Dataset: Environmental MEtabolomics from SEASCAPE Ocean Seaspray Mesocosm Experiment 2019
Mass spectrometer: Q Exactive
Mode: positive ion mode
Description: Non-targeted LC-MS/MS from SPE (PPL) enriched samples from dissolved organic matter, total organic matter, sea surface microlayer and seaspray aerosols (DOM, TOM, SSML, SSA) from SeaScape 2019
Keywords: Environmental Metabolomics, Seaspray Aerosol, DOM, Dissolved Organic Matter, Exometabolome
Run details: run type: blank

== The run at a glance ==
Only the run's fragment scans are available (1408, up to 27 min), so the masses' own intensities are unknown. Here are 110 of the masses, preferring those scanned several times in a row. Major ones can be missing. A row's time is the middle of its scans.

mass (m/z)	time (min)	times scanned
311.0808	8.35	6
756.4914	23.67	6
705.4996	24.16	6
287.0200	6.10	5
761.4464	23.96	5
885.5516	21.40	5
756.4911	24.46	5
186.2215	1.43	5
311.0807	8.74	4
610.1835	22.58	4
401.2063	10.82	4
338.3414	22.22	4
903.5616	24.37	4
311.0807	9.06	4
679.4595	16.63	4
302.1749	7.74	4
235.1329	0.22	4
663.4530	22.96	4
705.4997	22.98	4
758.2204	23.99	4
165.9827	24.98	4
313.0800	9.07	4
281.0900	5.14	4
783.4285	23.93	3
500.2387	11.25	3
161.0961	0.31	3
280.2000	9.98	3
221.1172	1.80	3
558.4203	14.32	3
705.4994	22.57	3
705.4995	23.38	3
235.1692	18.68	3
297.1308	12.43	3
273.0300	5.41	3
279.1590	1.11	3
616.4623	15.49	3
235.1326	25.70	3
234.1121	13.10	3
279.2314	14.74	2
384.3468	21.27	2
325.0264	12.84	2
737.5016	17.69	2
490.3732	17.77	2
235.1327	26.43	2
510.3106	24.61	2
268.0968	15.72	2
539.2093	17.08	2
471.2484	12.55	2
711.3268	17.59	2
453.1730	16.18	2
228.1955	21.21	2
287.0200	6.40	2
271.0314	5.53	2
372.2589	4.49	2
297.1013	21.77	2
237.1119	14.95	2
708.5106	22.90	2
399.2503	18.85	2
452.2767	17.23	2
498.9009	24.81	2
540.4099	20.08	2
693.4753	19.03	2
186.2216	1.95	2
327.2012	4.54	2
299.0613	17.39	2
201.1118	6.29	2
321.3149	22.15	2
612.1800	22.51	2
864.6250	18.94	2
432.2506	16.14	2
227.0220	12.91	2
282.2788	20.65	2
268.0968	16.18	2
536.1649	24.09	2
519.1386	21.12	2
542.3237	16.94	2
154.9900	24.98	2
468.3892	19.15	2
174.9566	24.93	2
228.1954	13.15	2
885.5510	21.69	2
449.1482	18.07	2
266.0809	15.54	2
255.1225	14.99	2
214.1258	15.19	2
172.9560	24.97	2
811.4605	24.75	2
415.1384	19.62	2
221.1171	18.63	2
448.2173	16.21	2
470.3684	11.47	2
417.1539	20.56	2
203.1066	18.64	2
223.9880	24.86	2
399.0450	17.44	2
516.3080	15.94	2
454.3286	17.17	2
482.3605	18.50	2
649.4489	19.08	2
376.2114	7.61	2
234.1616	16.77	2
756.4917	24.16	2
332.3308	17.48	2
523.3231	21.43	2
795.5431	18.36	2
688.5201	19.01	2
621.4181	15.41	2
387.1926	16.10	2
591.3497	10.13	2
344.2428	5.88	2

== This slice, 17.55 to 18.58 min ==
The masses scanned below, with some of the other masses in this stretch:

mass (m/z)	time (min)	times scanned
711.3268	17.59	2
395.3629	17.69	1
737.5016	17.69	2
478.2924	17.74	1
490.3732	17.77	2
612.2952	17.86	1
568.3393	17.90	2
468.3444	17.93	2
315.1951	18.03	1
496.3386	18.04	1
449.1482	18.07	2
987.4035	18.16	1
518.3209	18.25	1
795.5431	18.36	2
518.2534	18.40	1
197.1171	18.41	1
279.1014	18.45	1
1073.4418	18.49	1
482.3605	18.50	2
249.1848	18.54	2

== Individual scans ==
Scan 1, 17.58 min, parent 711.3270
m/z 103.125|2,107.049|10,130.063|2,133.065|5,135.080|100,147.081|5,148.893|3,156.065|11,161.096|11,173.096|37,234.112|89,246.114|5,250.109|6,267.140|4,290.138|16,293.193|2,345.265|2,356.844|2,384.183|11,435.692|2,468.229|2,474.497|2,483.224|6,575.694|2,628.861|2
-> Best ion formula, uncertain: C41H47N2O9+. Estimated probability 0.71.
Annotated peaks:
  384.183: C25H24N2O2+•
  290.138: C16H20NO4+
  234.112: C13H16NO3+
  173.096: C12H13O+
  161.096: C11H13O+
  156.065: C7H10NO3+
  147.081: C10H11O+
  135.080: C9H11O+
  133.065: C9H9O+
  107.049: C7H7O+

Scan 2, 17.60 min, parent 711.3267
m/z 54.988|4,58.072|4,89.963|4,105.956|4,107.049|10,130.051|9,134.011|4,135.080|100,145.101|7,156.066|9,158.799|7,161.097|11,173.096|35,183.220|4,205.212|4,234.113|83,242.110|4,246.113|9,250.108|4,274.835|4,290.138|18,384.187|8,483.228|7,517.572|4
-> Best ion formula, uncertain: C41H47N2O9+. Estimated probability 0.71.
Annotated peaks:
  483.228: C30H31N2O4+
  290.138: C16H20NO4+
  250.108: C13H16NO4+
  246.113: C14H16NO3+
  234.113: C13H16NO3+
  173.096: C12H13O+
  161.097: C11H13O+
  156.066: C7H10NO3+
  145.101: C11H13+
  135.080: C9H11O+
  130.051: C5H8NO3+
  107.049: C7H7O+

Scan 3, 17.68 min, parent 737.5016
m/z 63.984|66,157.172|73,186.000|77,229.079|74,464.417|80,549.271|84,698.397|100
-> The ion is C36H74NaO13+. This ion alone may not settle the call.

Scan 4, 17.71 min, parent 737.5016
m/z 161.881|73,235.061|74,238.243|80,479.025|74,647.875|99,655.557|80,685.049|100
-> Best ion formula, uncertain: C36H74NaO13+. This ion alone may not settle the call.

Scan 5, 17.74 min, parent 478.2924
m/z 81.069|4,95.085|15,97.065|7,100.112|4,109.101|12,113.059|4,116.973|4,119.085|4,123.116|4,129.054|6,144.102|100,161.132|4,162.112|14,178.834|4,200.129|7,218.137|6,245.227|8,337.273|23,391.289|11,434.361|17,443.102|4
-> Best ion formula, uncertain: C23H45NO7P+. Estimated probability 0.70. Likely class: Glycerophospholipids.
Annotated peaks:
  337.273: C21H37O3+
  200.129: C10H18NO3+
  162.112: C7H16NO3+
  161.132: C12H17+
  144.102: C7H14NO2+
  129.054: C6H9O3+
  119.085: C9H11+
  113.059: C6H9O2+
  109.101: C8H13+
  97.065: C6H9O+
  95.085: C7H11+
  81.069: C6H9+

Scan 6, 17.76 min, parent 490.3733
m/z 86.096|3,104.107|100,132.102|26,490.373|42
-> [M+H]+ of C26H51NO7; probably LDGCC 16:0, CCCCCCCCCCCCCCCC(=O)OCC(O)COC(OCC[N+](C)(C)C)C(=O)[O-] or a near isomer. Estimated probability 0.84.
Annotated peaks:
  490.373: precursor
  132.102: C6H14NO2+
  104.107: C5H14NO+

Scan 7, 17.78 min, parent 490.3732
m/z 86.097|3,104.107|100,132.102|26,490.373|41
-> [M+H]+ of C26H51NO7; probably LDGCC 16:0, CCCCCCCCCCCCCCCC(=O)OCC(O)COC(OCC[N+](C)(C)C)C(=O)[O-] or a near isomer. Estimated probability 0.83.
Annotated peaks:
  490.373: precursor
  132.102: C6H14NO2+
  104.107: C5H14NO+

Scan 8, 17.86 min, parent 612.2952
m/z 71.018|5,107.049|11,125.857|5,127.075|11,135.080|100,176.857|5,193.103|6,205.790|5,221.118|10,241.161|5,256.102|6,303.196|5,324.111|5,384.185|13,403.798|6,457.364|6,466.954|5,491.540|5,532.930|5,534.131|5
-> Best ion formula, uncertain: C37H42NO7+. This scan alone may not settle the call. Estimated probability 0.74.
Annotated peaks:
  303.196: C19H27O3+
  221.118: C13H17O3+
  135.080: C9H11O+
  127.075: C7H11O2+
  107.049: C7H7O+

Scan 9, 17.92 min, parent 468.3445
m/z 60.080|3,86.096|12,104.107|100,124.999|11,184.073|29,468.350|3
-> Probably LPC O-15:0, C23H50NO6P, as [M+H]+. Estimated probability 0.83.
Annotated peaks:
  468.350: precursor
  184.073: C5H15NO4P+
  124.999: C2H6O4P+
  104.107: C5H14NO+
  86.096: C5H12N+

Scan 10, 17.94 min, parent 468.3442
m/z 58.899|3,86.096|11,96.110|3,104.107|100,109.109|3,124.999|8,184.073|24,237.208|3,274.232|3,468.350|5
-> Probably LPC O-15:0, C23H50NO6P, as [M+H]+. Estimated probability 0.82.
Annotated peaks:
  184.073: C5H15NO4P+
  124.999: C2H6O4P+
  104.107: C5H14NO+
  86.096: C5H12N+

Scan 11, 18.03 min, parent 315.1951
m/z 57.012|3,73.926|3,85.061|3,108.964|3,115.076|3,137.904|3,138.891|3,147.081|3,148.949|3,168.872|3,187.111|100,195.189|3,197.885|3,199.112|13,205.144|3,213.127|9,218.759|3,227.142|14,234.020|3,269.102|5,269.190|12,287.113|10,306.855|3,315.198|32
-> [M+H]+ of C20H26O3; best candidate, uncertain: CC(C)c1ccc2c(c1)C(=O)CC1C(C)(C(=O)O)CCCC21C. Estimated probability 0.63. Likely class: Prenol lipids. This scan alone may not settle the call.
Annotated peaks:
  315.198: precursor
  269.190: C19H25O+ loss of CH2O2
  213.127: C15H17O+
  199.112: C14H15O+
  187.111: C13H15O+
Possible structures for C20H26O3 [M+H]+ (probability):
  CC(C)c1ccc2c(c1)C(=O)CC1C(C)(C(=O)O)CCCC21C, p=63%
  CC(C)c1ccc2c(c1)C(=O)CC1C(C)(C)CCCC21C(=O)O, p=5%
  CC(C)c1ccc2c(c1)C(=O)CC1C(C)(OC=O)CCCC21C, p=5%
  CC(C)c1ccc2c(c1)CC(=O)C1C(C)(C(=O)O)CCCC21C, p=4%
  CC(C)c1ccc2c(c1)C(=O)CC1(C)C(C(=O)O)CCCC21C, p=4%
  not listed, p=19%

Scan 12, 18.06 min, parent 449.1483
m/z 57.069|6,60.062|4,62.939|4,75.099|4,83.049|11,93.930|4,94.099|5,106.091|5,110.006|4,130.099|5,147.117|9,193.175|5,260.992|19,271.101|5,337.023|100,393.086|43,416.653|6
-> Best ion formula, uncertain: C19H31O8P2+. Estimated probability 0.72.
Annotated peaks:
  393.086: C15H23O8P2+ loss of C4H8
  337.023: C11H15O8P2+
  260.992: C5H11O8P2+
  147.117: C11H15+
  83.049: C5H7O+
  57.069: C4H9+
Possible structures for C19H30O8P2 [M+H]+ (probability):
  CC(C)(C)c1ccc(OP2(=O)OCC3(COP(=O)(O)OC3)CO2)c(C(C)(C)C)c1, p=51%
  not listed, p=49%

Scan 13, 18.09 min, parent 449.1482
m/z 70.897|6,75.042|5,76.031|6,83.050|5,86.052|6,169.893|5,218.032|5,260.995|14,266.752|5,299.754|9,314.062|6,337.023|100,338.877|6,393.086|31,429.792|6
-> Losses from the precursor: C4H8 to 393.086. Small ions: 83.050 C5H7O+.

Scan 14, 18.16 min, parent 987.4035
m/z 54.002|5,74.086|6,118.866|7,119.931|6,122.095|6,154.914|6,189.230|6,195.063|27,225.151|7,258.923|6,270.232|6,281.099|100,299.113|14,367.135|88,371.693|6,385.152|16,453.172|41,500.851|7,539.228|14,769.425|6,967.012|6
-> C44H68NaO23+; most likely C44H68O23 as [M+Na]+. No structure assigned. This ion alone may not settle the call. Estimated probability 0.85.
Annotated peaks:
  453.172: C20H30NaO10+
  367.135: C16H24NaO8+
  299.113: C14H19O7+
  281.099: C12H18NaO6+
  195.063: C8H12NaO4+

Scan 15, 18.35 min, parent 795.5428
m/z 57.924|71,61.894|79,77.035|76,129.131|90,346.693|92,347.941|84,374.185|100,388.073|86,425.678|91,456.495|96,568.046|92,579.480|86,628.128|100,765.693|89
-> Best ion formula, uncertain: C39H80NaO14+. This ion alone may not settle the call.

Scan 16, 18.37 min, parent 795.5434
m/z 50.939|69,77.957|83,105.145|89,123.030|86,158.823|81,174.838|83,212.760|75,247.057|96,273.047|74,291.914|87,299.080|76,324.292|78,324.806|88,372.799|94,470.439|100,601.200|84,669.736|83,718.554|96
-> Best ion formula, uncertain: C39H80NaO14+. This ion alone may not settle the call.

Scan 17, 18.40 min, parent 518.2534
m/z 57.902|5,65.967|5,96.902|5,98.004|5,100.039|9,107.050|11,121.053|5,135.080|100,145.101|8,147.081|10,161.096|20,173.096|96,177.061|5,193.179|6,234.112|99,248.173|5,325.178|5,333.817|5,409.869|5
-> Best ion formula, uncertain: C31H36NO6+. Estimated probability 0.58.
Annotated peaks:
  234.112: C13H16NO3+
  173.096: C12H13O+
  161.096: C11H13O+
  147.081: C10H11O+
  145.101: C11H13+
  135.080: C9H11O+
  107.050: C7H7O+
  100.039: C4H6NO2+
Possible structures for C31H35NO6 [M+H]+ (probability):
  C=CCc1ccccc1OCC(O)COc1ccc(C(C)(C)c2ccc(OCC3CNC(=O)O3)cc2)cc1 (in silico), p=13%
  not listed, p=87%

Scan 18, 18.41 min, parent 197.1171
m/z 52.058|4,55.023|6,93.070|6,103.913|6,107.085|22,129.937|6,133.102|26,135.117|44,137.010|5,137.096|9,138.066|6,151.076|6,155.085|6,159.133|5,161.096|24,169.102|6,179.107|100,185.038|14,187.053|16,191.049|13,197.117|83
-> Tentatively Loliolide, CC1(C)CC(O)CC2(C)OC(=O)C=C12 or a related isomer (C11H16O3, [M+H]+). Estimated probability 0.53.
Annotated peaks:
  197.117: precursor
  179.107: C11H15O2+ loss of H2O
  161.096: C11H13O+ loss of 2 H2O
  151.076: C9H11O2+ loss of C2H6O
  137.096: C9H13O+ loss of C2H4O2
  135.117: C10H15+ loss of CH2O3
  133.102: C10H13+ loss of CH2O2 + H2O
  107.085: C8H11+ loss of C3H6O3
  93.070: C7H9+
Possible structures for C11H16O3 [M+H]+ (probability):
  Loliolide, CC1(C)CC(O)CC2(C)OC(=O)C=C12, p=40%
  not listed, p=60%

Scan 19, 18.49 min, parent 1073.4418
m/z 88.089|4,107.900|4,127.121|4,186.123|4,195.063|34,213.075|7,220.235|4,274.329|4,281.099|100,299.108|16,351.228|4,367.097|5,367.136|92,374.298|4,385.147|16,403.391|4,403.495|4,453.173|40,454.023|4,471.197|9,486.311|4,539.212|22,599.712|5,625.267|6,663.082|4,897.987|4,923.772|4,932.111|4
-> C48H74NaO25+; most likely C48H74O25 as [M+Na]+. No structure assigned. Estimated probability 0.85. Likely class: Carboxylic acids and derivatives. This scan alone may not settle the call.
Annotated peaks:
  625.267: C25H46NaO16+
  471.197: C24H32NaO8+
  453.173: C20H30NaO10+
  385.147: C16H26NaO9+
  367.136: C16H24NaO8+
  367.097: C24H15O4+
  281.099: C12H18NaO6+
  213.075: C10H13O5+
  195.063: C8H12NaO4+
Possible structures for C48H74O25 [M+Na]+ (probability):
  CC(O)CC(=O)OC(C)CC(=O)OC(C)CC(=O)OC(C)CC(=O)OC(C)CC(=O)OC(C)CC(=O)OC(C)CC(=O)OC(C)CC(=O)OC(C)CC(=O)OC(C)CC(=O)OC(C)CC(=O)OC(C)CC(=O)O (in silico), p=18%
  not listed, p=82%

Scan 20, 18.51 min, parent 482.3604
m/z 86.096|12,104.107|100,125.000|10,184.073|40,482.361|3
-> Probably LPC O-16:0, C24H52NO6P, as [M+H]+. Estimated probability 0.84.
Annotated peaks:
  482.361: precursor
  184.073: C5H15NO4P+
  125.000: C2H6O4P+
  104.107: C5H14NO+
  86.096: C5H12N+

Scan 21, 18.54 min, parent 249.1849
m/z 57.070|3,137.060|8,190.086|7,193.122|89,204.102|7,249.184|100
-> Likely 3',5'-Bis(tert-butyl)-4'-hydroxyacetophenone, CC(=O)c1cc(C(C)(C)C)c(O)c(C(C)(C)C)c1 (C16H24O2, [M+H]+). Estimated probability 0.84.
Annotated peaks:
  249.184: precursor
  193.122: C12H17O2+ (piece *c1cc(C(C)=O)cc(C(C)(C)C)c1O)
  137.060: C8H9O2+
Possible structures for C16H24O2 [M+H]+ (probability):
  3',5'-Bis(tert-butyl)-4'-hydroxyacetophenone, CC(=O)c1cc(C(C)(C)C)c(O)c(C(C)(C)C)c1, p=84%
  1-(3,5-dibutyl-4-hydroxyphenyl)ethanone, CCCCc1cc(C(C)=O)cc(CCCC)c1O, p=4%
  not listed, p=12%

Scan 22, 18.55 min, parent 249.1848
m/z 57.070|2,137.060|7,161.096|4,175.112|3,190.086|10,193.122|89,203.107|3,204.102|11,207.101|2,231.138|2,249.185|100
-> Likely 3',5'-Bis(tert-butyl)-4'-hydroxyacetophenone, CC(=O)c1cc(C(C)(C)C)c(O)c(C(C)(C)C)c1 (C16H24O2, [M+H]+). This scan alone may not settle the call. Estimated probability 0.71.
Annotated peaks:
  249.185: precursor
  193.122: C12H17O2+ (piece *c1cc(C(C)=O)cc(C(C)(C)C)c1O)
  161.096: C11H13O+ loss of C5H12O
  137.060: C8H9O2+
Possible structures for C16H24O2 [M+H]+ (probability):
  3',5'-Bis(tert-butyl)-4'-hydroxyacetophenone, CC(=O)c1cc(C(C)(C)C)c(O)c(C(C)(C)C)c1, p=71%
  1-(3,5-ditert-butyl-2-hydroxyphenyl)ethanone, CC(=O)c1cc(C(C)(C)C)cc(C(C)(C)C)c1O, p=3%
  7-tert-butyl-2,2,8-trimethyl-3,4-dihydrochromen-6-ol, Cc1c2c(cc(O)c1C(C)(C)C)CCC(C)(C)O2, p=3%
  not listed, p=23%

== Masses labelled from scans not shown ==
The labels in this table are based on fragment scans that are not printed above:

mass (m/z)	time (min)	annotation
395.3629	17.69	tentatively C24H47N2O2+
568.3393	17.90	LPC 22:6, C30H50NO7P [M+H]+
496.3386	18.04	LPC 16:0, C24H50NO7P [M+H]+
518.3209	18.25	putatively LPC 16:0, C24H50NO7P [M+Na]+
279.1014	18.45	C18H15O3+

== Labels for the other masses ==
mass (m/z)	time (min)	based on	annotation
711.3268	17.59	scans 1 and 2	tentatively C41H47N2O9+
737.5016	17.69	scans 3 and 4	probably C36H74NaO13+
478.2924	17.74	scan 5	tentatively C23H45NO7P+
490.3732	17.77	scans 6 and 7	likely LDGCC 16:0 or an isomer, C26H51NO7 [M+H]+
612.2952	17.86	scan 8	tentatively C37H42NO7+
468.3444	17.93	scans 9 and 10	likely LPC O-15:0, C23H50NO6P [M+H]+
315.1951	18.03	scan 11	tentatively CC(C)c1ccc2c(c1)C(=O)CC1C(C)(C(=O)O)CCCC21C, C20H26O3 [M+H]+
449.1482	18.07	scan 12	tentatively C19H31O8P2+
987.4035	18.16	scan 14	probably C44H68O23 [M+Na]+
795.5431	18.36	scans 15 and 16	tentatively C39H80NaO14+
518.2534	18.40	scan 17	tentatively C31H36NO6+
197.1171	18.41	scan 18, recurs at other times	tentatively Loliolide or an isomer, C11H16O3 [M+H]+ (perhaps background, or a peak's tail)
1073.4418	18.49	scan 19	probably C48H74O25 [M+Na]+
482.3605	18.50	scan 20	likely LPC O-16:0, C24H52NO6P [M+H]+
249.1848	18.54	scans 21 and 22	likely 3',5'-Bis(tert-butyl)-4'-hydroxyacetophenone, C16H24O2 [M+H]+, usually a lab contaminant